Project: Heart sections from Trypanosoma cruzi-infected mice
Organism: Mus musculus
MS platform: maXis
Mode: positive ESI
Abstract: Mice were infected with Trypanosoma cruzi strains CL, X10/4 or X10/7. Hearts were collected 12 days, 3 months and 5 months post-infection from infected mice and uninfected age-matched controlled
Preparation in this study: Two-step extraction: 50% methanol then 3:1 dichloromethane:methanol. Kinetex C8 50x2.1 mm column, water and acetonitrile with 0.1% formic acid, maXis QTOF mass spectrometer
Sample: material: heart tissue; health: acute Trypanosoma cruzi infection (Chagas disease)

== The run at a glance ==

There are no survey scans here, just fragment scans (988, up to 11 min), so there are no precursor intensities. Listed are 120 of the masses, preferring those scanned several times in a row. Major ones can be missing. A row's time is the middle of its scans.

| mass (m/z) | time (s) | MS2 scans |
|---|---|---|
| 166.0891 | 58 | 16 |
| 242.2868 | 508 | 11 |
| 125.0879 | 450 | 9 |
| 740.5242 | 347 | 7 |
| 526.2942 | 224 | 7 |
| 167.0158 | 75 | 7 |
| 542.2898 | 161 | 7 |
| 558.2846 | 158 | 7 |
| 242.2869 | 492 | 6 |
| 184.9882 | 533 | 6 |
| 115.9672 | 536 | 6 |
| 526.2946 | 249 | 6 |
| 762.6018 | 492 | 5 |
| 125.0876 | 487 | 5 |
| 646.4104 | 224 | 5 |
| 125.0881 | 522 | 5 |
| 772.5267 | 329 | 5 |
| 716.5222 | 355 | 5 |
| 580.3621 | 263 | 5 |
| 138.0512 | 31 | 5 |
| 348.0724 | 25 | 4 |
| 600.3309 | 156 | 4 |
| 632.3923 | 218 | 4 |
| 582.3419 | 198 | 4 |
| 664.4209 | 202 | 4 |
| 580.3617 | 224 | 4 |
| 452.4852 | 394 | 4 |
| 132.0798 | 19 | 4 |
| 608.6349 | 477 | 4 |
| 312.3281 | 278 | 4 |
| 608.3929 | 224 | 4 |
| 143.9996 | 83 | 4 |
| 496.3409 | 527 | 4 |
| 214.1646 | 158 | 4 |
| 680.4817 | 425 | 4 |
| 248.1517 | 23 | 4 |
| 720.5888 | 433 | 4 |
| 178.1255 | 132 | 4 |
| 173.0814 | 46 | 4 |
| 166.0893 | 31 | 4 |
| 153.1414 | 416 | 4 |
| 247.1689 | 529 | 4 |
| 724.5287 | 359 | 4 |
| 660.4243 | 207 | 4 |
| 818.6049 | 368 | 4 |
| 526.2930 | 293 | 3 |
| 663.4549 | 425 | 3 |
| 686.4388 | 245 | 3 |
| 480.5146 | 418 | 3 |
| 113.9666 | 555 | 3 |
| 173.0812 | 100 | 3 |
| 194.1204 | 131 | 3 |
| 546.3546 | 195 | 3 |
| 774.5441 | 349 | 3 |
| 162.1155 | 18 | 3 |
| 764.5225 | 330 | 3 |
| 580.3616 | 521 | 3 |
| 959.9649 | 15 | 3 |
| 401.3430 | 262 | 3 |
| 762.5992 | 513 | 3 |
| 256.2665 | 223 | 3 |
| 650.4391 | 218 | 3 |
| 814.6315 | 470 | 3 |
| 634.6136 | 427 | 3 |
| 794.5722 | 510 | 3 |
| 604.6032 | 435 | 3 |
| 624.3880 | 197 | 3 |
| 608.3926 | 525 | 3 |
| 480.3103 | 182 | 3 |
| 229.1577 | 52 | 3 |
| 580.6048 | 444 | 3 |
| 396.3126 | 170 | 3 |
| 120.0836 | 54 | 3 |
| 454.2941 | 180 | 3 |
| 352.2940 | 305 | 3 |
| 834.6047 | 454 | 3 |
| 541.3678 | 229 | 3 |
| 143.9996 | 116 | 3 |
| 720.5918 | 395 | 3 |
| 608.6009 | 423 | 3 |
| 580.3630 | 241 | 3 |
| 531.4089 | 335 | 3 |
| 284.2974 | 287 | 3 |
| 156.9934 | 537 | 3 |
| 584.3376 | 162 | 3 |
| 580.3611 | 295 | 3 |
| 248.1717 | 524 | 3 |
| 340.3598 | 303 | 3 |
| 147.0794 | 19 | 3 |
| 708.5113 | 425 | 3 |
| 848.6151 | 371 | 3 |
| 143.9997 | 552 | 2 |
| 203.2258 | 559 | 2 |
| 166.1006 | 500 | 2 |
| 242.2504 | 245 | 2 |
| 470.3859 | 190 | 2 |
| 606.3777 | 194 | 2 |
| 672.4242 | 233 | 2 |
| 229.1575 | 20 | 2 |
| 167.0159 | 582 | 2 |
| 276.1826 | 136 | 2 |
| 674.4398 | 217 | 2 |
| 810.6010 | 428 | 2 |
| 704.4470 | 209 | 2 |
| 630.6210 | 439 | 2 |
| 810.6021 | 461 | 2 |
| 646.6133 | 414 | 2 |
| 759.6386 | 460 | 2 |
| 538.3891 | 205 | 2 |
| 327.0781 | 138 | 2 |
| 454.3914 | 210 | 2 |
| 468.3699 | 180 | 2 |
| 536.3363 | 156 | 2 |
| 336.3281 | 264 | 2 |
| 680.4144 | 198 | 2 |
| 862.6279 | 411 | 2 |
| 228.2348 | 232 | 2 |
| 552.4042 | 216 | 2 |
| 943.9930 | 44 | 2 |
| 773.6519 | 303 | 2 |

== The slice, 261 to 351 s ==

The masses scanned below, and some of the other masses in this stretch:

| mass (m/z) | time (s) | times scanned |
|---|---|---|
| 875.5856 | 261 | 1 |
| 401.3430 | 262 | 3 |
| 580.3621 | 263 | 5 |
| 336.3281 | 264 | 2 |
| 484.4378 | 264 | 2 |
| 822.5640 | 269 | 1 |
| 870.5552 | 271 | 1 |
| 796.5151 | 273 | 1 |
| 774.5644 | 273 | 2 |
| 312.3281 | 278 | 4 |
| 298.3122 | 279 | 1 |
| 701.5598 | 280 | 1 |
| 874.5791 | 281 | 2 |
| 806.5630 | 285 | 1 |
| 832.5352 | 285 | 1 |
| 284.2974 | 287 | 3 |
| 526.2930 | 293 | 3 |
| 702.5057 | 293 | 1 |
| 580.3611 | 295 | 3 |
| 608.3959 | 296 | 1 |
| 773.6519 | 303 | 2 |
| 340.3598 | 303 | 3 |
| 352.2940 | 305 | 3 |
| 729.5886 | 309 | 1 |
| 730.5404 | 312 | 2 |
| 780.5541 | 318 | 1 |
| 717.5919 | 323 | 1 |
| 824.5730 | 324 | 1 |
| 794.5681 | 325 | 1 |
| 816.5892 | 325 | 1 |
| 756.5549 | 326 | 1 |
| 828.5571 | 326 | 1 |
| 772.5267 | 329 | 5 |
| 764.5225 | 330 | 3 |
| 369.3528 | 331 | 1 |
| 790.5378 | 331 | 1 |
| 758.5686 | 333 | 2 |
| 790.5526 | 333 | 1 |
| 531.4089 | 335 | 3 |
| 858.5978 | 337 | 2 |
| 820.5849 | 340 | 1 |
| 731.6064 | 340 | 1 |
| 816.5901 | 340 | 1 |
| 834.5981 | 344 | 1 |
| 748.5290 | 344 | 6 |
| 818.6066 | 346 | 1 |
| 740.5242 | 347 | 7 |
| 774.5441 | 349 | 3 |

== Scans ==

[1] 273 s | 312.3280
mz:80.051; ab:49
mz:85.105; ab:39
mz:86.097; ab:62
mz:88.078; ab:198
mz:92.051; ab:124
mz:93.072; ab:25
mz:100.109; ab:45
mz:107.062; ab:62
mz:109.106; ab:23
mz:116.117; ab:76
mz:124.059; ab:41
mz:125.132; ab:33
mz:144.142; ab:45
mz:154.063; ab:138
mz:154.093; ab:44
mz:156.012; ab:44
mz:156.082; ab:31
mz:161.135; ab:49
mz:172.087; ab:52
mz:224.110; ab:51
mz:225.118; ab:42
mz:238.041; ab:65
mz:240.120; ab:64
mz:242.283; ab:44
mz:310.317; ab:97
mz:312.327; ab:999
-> Tentative composition C20H42NO+. This scan alone may not settle the call.

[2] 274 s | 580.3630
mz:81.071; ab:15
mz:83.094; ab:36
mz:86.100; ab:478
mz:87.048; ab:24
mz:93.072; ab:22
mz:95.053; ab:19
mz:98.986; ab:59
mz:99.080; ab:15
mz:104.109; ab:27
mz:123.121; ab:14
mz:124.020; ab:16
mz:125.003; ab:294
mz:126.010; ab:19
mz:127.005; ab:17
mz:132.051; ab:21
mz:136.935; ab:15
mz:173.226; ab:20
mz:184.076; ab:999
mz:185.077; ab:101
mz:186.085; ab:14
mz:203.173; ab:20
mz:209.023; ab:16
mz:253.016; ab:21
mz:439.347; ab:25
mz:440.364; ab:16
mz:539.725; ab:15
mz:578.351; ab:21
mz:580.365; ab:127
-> C28H55NO9P+; most likely C28H54NO9P as [M+H]+. No structure assigned. Estimated probability 0.90. Class: Glycerophospholipids.

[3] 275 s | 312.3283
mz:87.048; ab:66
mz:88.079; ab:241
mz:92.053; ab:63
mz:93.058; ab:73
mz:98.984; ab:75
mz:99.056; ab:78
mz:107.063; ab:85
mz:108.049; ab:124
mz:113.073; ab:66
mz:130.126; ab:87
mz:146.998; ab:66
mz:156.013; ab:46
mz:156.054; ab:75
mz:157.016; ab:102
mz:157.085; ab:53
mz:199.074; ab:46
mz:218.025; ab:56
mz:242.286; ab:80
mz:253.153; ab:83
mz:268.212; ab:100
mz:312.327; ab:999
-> Tentative composition C20H42NO+. This scan alone may not settle the call.

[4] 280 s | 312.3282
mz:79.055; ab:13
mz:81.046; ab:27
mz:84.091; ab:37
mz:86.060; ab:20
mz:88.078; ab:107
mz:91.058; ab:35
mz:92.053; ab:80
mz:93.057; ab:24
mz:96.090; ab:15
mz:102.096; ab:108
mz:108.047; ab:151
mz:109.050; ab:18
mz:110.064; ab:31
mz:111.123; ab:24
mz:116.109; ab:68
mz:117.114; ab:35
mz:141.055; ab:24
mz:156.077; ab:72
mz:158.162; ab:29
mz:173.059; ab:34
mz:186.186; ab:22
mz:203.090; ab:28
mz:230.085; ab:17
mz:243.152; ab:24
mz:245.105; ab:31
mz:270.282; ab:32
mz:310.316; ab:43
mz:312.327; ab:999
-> Tentative composition C20H42NO+. This scan alone may not settle the call.

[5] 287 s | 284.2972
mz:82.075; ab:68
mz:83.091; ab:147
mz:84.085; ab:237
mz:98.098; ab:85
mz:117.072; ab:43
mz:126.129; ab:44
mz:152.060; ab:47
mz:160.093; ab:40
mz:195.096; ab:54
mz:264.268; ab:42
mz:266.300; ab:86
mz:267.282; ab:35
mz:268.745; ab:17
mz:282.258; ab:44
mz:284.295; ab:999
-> The ion is C18H38NO+. This scan alone may not settle the call.

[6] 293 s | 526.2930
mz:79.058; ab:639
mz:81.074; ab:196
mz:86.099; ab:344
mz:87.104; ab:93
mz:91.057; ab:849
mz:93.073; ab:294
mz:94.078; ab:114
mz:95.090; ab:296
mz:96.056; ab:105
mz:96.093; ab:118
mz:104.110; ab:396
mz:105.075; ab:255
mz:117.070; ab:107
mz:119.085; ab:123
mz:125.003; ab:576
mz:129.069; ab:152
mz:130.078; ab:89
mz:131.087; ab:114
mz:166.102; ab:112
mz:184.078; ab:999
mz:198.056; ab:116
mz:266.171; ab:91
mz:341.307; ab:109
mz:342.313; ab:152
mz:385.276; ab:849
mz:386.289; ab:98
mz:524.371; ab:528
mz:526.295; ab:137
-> The ion is C27H45NO7P+. This scan alone may not settle the call. Much of the strong signal is not assigned to this ion.

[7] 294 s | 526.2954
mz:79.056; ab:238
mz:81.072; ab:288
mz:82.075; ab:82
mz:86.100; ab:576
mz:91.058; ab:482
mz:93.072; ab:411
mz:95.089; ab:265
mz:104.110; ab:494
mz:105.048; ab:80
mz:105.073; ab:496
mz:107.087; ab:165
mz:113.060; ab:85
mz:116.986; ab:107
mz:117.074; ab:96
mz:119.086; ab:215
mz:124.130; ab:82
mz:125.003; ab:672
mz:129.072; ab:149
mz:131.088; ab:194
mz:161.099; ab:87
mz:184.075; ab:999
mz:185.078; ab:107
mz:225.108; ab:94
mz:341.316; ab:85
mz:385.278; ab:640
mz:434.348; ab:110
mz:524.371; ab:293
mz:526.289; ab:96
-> The ion is C27H45NO7P+. This scan alone may not settle the call. Much of the strong signal is not assigned to this ion.

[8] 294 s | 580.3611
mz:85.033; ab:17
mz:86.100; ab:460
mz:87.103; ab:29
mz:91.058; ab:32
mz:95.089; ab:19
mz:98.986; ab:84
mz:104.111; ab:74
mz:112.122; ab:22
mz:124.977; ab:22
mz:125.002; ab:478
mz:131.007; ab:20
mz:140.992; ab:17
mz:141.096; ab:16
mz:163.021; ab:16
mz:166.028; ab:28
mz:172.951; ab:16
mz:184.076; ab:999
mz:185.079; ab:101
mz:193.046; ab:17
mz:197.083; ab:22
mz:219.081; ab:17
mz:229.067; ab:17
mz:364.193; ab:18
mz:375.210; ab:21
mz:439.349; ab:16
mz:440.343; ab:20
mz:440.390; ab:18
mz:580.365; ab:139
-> C28H55NO9P+; most likely C28H54NO9P as [M+H]+. No structure assigned. Estimated probability 0.90. Class: Glycerophospholipids.

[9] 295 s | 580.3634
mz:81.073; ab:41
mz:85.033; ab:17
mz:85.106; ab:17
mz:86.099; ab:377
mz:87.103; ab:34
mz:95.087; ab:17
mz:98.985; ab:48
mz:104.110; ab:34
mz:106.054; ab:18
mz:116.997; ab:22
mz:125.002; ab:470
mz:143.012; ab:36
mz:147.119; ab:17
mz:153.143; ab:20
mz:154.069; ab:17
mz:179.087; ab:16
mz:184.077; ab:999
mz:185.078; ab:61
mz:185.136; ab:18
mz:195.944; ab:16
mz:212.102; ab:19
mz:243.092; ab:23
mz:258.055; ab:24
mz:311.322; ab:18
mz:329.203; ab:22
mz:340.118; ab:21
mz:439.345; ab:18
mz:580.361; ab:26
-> C28H55NO9P+; most likely C28H54NO9P as [M+H]+. No structure assigned. Estimated probability 0.90.
Annotated peaks:
m/z 98.985 H4O4P+
m/z 580.361 precursor

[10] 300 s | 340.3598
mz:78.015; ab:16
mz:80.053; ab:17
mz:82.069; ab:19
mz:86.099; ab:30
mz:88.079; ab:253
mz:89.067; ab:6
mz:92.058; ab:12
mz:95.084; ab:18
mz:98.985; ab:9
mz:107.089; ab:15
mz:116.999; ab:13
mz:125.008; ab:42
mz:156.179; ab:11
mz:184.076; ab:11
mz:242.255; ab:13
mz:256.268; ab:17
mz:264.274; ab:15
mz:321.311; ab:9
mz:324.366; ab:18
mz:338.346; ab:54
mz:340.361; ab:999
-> The ion is C22H46NO+. This scan alone may not settle the call.

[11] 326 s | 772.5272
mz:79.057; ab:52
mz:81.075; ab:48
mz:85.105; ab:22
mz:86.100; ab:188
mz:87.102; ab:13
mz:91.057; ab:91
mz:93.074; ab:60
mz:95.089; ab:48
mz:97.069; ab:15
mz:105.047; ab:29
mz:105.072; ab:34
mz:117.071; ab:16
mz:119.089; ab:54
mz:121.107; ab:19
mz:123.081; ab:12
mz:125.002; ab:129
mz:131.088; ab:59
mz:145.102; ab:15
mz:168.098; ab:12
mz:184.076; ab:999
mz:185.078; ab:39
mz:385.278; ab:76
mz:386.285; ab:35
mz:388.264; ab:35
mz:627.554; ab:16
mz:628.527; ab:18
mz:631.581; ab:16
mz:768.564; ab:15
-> Tentative composition C45H75NO7P+. Another ion of the same compound would help confirm this. Estimated probability 0.69.

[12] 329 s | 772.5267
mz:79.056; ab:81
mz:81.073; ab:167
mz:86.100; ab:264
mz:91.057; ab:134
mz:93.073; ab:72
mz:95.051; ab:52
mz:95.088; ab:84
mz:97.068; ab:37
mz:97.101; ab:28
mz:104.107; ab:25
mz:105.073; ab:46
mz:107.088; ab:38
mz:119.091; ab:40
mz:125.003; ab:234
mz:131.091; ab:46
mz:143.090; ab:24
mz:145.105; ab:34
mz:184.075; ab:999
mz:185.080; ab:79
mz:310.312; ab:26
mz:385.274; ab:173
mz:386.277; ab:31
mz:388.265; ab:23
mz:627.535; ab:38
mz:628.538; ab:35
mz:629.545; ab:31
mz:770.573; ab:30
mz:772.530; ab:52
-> Tentative composition C45H75NO7P+. Another ion of the same compound would help confirm this. Estimated probability 0.67.

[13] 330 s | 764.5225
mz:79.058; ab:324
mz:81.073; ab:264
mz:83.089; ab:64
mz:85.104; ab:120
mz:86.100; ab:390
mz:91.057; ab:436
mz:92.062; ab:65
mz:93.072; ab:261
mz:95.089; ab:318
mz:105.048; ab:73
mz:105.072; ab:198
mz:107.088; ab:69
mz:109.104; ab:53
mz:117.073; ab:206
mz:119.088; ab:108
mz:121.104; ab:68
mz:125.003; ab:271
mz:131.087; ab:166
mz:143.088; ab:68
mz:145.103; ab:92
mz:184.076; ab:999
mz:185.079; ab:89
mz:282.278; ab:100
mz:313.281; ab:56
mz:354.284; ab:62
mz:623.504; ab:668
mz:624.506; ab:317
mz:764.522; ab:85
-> The ion is C43H75NO8P+. This scan alone may not settle the call. Much of the strong signal is not assigned to this ion.

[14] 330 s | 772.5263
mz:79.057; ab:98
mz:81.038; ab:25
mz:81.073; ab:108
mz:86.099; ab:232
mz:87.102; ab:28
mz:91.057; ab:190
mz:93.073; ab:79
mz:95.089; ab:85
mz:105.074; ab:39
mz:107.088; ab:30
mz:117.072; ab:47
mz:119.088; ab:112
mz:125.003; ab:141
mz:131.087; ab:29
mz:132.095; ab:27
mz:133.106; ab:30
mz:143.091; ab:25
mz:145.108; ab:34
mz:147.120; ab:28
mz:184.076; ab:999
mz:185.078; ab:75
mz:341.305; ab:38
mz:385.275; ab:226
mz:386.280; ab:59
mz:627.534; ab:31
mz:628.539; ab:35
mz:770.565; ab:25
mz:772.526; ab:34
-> Tentative composition C45H75NO7P+. Another ion of the same compound would help confirm this. Estimated probability 0.69.

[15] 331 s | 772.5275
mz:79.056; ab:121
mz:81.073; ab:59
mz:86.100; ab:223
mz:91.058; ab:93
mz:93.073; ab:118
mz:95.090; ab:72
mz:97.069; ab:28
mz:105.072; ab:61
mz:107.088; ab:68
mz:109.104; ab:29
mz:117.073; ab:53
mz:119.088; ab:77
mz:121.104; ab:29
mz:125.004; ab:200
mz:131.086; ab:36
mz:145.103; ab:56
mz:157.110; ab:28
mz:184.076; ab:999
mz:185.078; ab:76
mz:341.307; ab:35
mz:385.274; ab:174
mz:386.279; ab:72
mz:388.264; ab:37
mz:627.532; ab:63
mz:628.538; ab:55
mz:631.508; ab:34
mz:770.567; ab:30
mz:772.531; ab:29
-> Tentative composition C45H75NO7P+. Another ion of the same compound would help confirm this. Estimated probability 0.79.

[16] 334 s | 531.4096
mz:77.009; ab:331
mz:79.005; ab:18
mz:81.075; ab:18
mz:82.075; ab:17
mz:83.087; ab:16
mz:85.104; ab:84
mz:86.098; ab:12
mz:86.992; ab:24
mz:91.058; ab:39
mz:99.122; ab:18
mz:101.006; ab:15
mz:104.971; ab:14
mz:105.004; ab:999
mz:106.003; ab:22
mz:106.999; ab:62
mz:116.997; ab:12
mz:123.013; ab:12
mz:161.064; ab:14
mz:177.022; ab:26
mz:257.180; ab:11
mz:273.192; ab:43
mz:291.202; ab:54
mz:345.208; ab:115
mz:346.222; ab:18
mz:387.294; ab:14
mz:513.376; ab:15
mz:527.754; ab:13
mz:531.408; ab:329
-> The ion is C30H59O5S+. This scan alone may not settle the call. Much of the strong signal is not assigned to this ion.

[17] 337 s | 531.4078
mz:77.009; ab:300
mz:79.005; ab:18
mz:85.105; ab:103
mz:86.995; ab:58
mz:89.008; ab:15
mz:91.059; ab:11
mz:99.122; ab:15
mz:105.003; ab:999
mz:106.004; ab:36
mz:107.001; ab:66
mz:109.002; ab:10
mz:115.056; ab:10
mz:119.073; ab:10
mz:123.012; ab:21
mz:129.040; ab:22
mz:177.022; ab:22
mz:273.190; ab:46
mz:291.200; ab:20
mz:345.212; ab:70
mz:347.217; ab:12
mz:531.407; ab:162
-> The ion is C30H59O5S+. This scan alone may not settle the call. Much of the strong signal is not assigned to this ion.

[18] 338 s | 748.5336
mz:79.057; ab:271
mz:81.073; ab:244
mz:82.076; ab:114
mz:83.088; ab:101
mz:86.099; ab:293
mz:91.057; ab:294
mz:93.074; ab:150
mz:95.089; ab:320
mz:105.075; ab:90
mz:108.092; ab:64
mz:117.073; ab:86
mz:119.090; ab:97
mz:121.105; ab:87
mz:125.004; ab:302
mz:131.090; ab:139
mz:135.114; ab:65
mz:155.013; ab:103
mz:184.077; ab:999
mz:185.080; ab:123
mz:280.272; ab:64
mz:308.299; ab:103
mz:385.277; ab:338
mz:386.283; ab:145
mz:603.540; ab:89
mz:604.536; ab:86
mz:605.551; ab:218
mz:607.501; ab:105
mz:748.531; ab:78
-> Likely the lipid PE O-38:7 (C43H74NO7P, [M+H]+). Estimated probability 0.74.
Annotated peaks:
m/z 603.540 C39H71O4+
m/z 605.551 C39H73O4+
m/z 748.531 precursor

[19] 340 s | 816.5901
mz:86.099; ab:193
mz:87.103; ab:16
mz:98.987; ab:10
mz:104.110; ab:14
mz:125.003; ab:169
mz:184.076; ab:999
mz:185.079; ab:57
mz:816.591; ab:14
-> Tentative composition C46H84NNaO7P+. Estimated probability 0.57. Class: Glycerophospholipids.

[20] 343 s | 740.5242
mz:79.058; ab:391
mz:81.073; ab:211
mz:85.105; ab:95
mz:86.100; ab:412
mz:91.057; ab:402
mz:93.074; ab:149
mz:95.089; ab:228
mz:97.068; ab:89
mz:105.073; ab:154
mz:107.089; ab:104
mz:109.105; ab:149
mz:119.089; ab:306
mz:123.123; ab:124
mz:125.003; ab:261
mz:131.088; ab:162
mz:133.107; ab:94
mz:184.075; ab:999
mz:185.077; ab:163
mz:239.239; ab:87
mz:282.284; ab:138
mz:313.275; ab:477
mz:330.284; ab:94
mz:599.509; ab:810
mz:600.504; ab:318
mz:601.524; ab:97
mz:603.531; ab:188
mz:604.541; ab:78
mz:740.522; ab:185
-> The ion is C41H75NO8P+.

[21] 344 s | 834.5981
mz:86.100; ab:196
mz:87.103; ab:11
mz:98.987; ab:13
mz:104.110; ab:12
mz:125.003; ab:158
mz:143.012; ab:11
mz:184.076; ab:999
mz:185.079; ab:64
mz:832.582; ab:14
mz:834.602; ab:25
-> Lipid PC 40:6 (C48H84NO8P, [M+H]+); chains and positions are not fixed. Estimated probability 0.98.

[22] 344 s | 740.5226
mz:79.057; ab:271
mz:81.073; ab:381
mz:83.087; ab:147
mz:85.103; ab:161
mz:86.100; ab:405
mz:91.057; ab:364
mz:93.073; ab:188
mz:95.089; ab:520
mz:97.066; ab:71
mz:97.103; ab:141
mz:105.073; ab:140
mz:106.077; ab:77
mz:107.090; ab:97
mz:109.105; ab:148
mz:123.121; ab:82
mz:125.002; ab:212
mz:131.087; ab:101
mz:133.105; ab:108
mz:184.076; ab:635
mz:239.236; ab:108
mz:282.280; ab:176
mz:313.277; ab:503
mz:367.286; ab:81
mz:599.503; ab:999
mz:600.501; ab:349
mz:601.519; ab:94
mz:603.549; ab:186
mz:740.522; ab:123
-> The ion is C41H75NO8P+. Estimated probability 0.98. Class: Glycerophospholipids. This scan alone may not settle the call.
Annotated peaks:
m/z 83.087 C6H11+
m/z 97.066 C6H9O+
m/z 131.087 C10H11+
m/z 239.236 C16H31O+
m/z 282.280 C18H36NO+
m/z 367.286 C22H39O4+
m/z 599.503 C39H67O4+
m/z 600.501 C38H66NO4+
m/z 601.519 C39H69O4+
m/z 740.522 precursor

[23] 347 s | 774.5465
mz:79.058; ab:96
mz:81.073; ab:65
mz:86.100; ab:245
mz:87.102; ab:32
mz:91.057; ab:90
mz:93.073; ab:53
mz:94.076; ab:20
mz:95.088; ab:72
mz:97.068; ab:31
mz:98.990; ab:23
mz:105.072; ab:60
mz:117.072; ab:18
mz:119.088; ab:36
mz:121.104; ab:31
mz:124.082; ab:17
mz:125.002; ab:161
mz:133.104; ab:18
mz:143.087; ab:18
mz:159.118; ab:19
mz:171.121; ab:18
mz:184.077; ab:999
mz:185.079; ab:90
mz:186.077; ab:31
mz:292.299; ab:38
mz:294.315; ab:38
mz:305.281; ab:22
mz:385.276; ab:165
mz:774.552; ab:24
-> The ion is C45H77NO7P+. This scan alone may not settle the call. Estimated probability 0.97.

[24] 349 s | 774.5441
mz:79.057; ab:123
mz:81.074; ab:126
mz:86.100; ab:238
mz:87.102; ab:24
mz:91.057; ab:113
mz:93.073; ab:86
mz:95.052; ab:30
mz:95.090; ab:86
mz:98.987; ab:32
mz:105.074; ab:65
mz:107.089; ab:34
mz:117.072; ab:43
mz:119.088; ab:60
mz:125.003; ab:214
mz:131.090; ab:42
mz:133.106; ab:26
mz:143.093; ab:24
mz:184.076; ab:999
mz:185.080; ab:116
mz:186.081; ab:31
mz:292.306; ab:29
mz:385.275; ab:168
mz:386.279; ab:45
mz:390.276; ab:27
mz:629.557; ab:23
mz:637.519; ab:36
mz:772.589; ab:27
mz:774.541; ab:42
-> The ion is C45H77NO7P+. This scan alone may not settle the call. Estimated probability 0.97.

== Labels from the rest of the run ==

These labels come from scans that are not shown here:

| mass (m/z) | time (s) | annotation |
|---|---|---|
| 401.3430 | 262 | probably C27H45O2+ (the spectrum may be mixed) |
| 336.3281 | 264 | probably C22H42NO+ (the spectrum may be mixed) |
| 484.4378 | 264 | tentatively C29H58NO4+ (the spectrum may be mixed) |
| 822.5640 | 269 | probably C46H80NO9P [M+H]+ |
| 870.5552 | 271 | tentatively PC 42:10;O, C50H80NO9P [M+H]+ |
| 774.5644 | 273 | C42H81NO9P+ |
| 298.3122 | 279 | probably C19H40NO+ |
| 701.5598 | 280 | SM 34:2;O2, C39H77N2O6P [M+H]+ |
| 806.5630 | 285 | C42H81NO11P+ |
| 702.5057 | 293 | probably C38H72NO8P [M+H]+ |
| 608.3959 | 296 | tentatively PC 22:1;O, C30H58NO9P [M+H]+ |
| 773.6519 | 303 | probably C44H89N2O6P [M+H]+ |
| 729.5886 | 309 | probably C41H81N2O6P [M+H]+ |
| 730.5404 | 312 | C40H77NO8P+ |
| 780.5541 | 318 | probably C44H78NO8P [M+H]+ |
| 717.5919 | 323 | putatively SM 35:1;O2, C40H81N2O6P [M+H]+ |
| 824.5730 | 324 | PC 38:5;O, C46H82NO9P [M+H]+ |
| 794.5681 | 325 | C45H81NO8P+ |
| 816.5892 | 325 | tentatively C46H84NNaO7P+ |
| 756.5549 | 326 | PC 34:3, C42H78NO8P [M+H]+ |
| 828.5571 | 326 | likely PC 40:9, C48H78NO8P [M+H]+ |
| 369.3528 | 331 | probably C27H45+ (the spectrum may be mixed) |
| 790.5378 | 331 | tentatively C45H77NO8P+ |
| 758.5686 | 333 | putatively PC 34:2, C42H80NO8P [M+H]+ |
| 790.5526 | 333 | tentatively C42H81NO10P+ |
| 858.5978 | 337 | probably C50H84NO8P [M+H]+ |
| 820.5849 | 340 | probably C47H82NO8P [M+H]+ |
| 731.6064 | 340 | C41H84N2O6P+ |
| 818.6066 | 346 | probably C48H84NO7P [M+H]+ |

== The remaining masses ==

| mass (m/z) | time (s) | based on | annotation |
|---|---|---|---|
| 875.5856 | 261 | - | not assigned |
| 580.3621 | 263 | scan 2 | probably C28H54NO9P [M+H]+ |
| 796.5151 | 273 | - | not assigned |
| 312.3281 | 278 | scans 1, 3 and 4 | tentatively C20H42NO+ |
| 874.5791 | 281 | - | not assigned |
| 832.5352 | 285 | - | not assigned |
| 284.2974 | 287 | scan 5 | probably C18H38NO+ |
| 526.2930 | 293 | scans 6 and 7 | probably C27H45NO7P+ (the spectrum may be mixed) |
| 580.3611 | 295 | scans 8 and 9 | probably C28H54NO9P [M+H]+ |
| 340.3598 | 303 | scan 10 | probably C22H46NO+ |
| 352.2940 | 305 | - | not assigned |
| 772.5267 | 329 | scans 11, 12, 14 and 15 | tentatively C45H75NO7P+ |
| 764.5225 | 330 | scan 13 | probably C43H75NO8P+ (the spectrum may be mixed) |
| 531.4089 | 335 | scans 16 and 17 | probably C30H59O5S+ (the spectrum may be mixed) |
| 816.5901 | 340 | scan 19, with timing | tentatively C46H84NNaO7P+, though it may just be [M+H-H2O]+ of the molecule that gives 834.5981 (PC 40:6) |
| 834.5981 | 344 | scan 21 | PC 40:6, C48H84NO8P [M+H]+ |
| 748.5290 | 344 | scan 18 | likely PE O-38:7, C43H74NO7P [M+H]+ |
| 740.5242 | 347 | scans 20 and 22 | probably C41H75NO8P+ |
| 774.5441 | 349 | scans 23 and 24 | probably C45H77NO7P+ |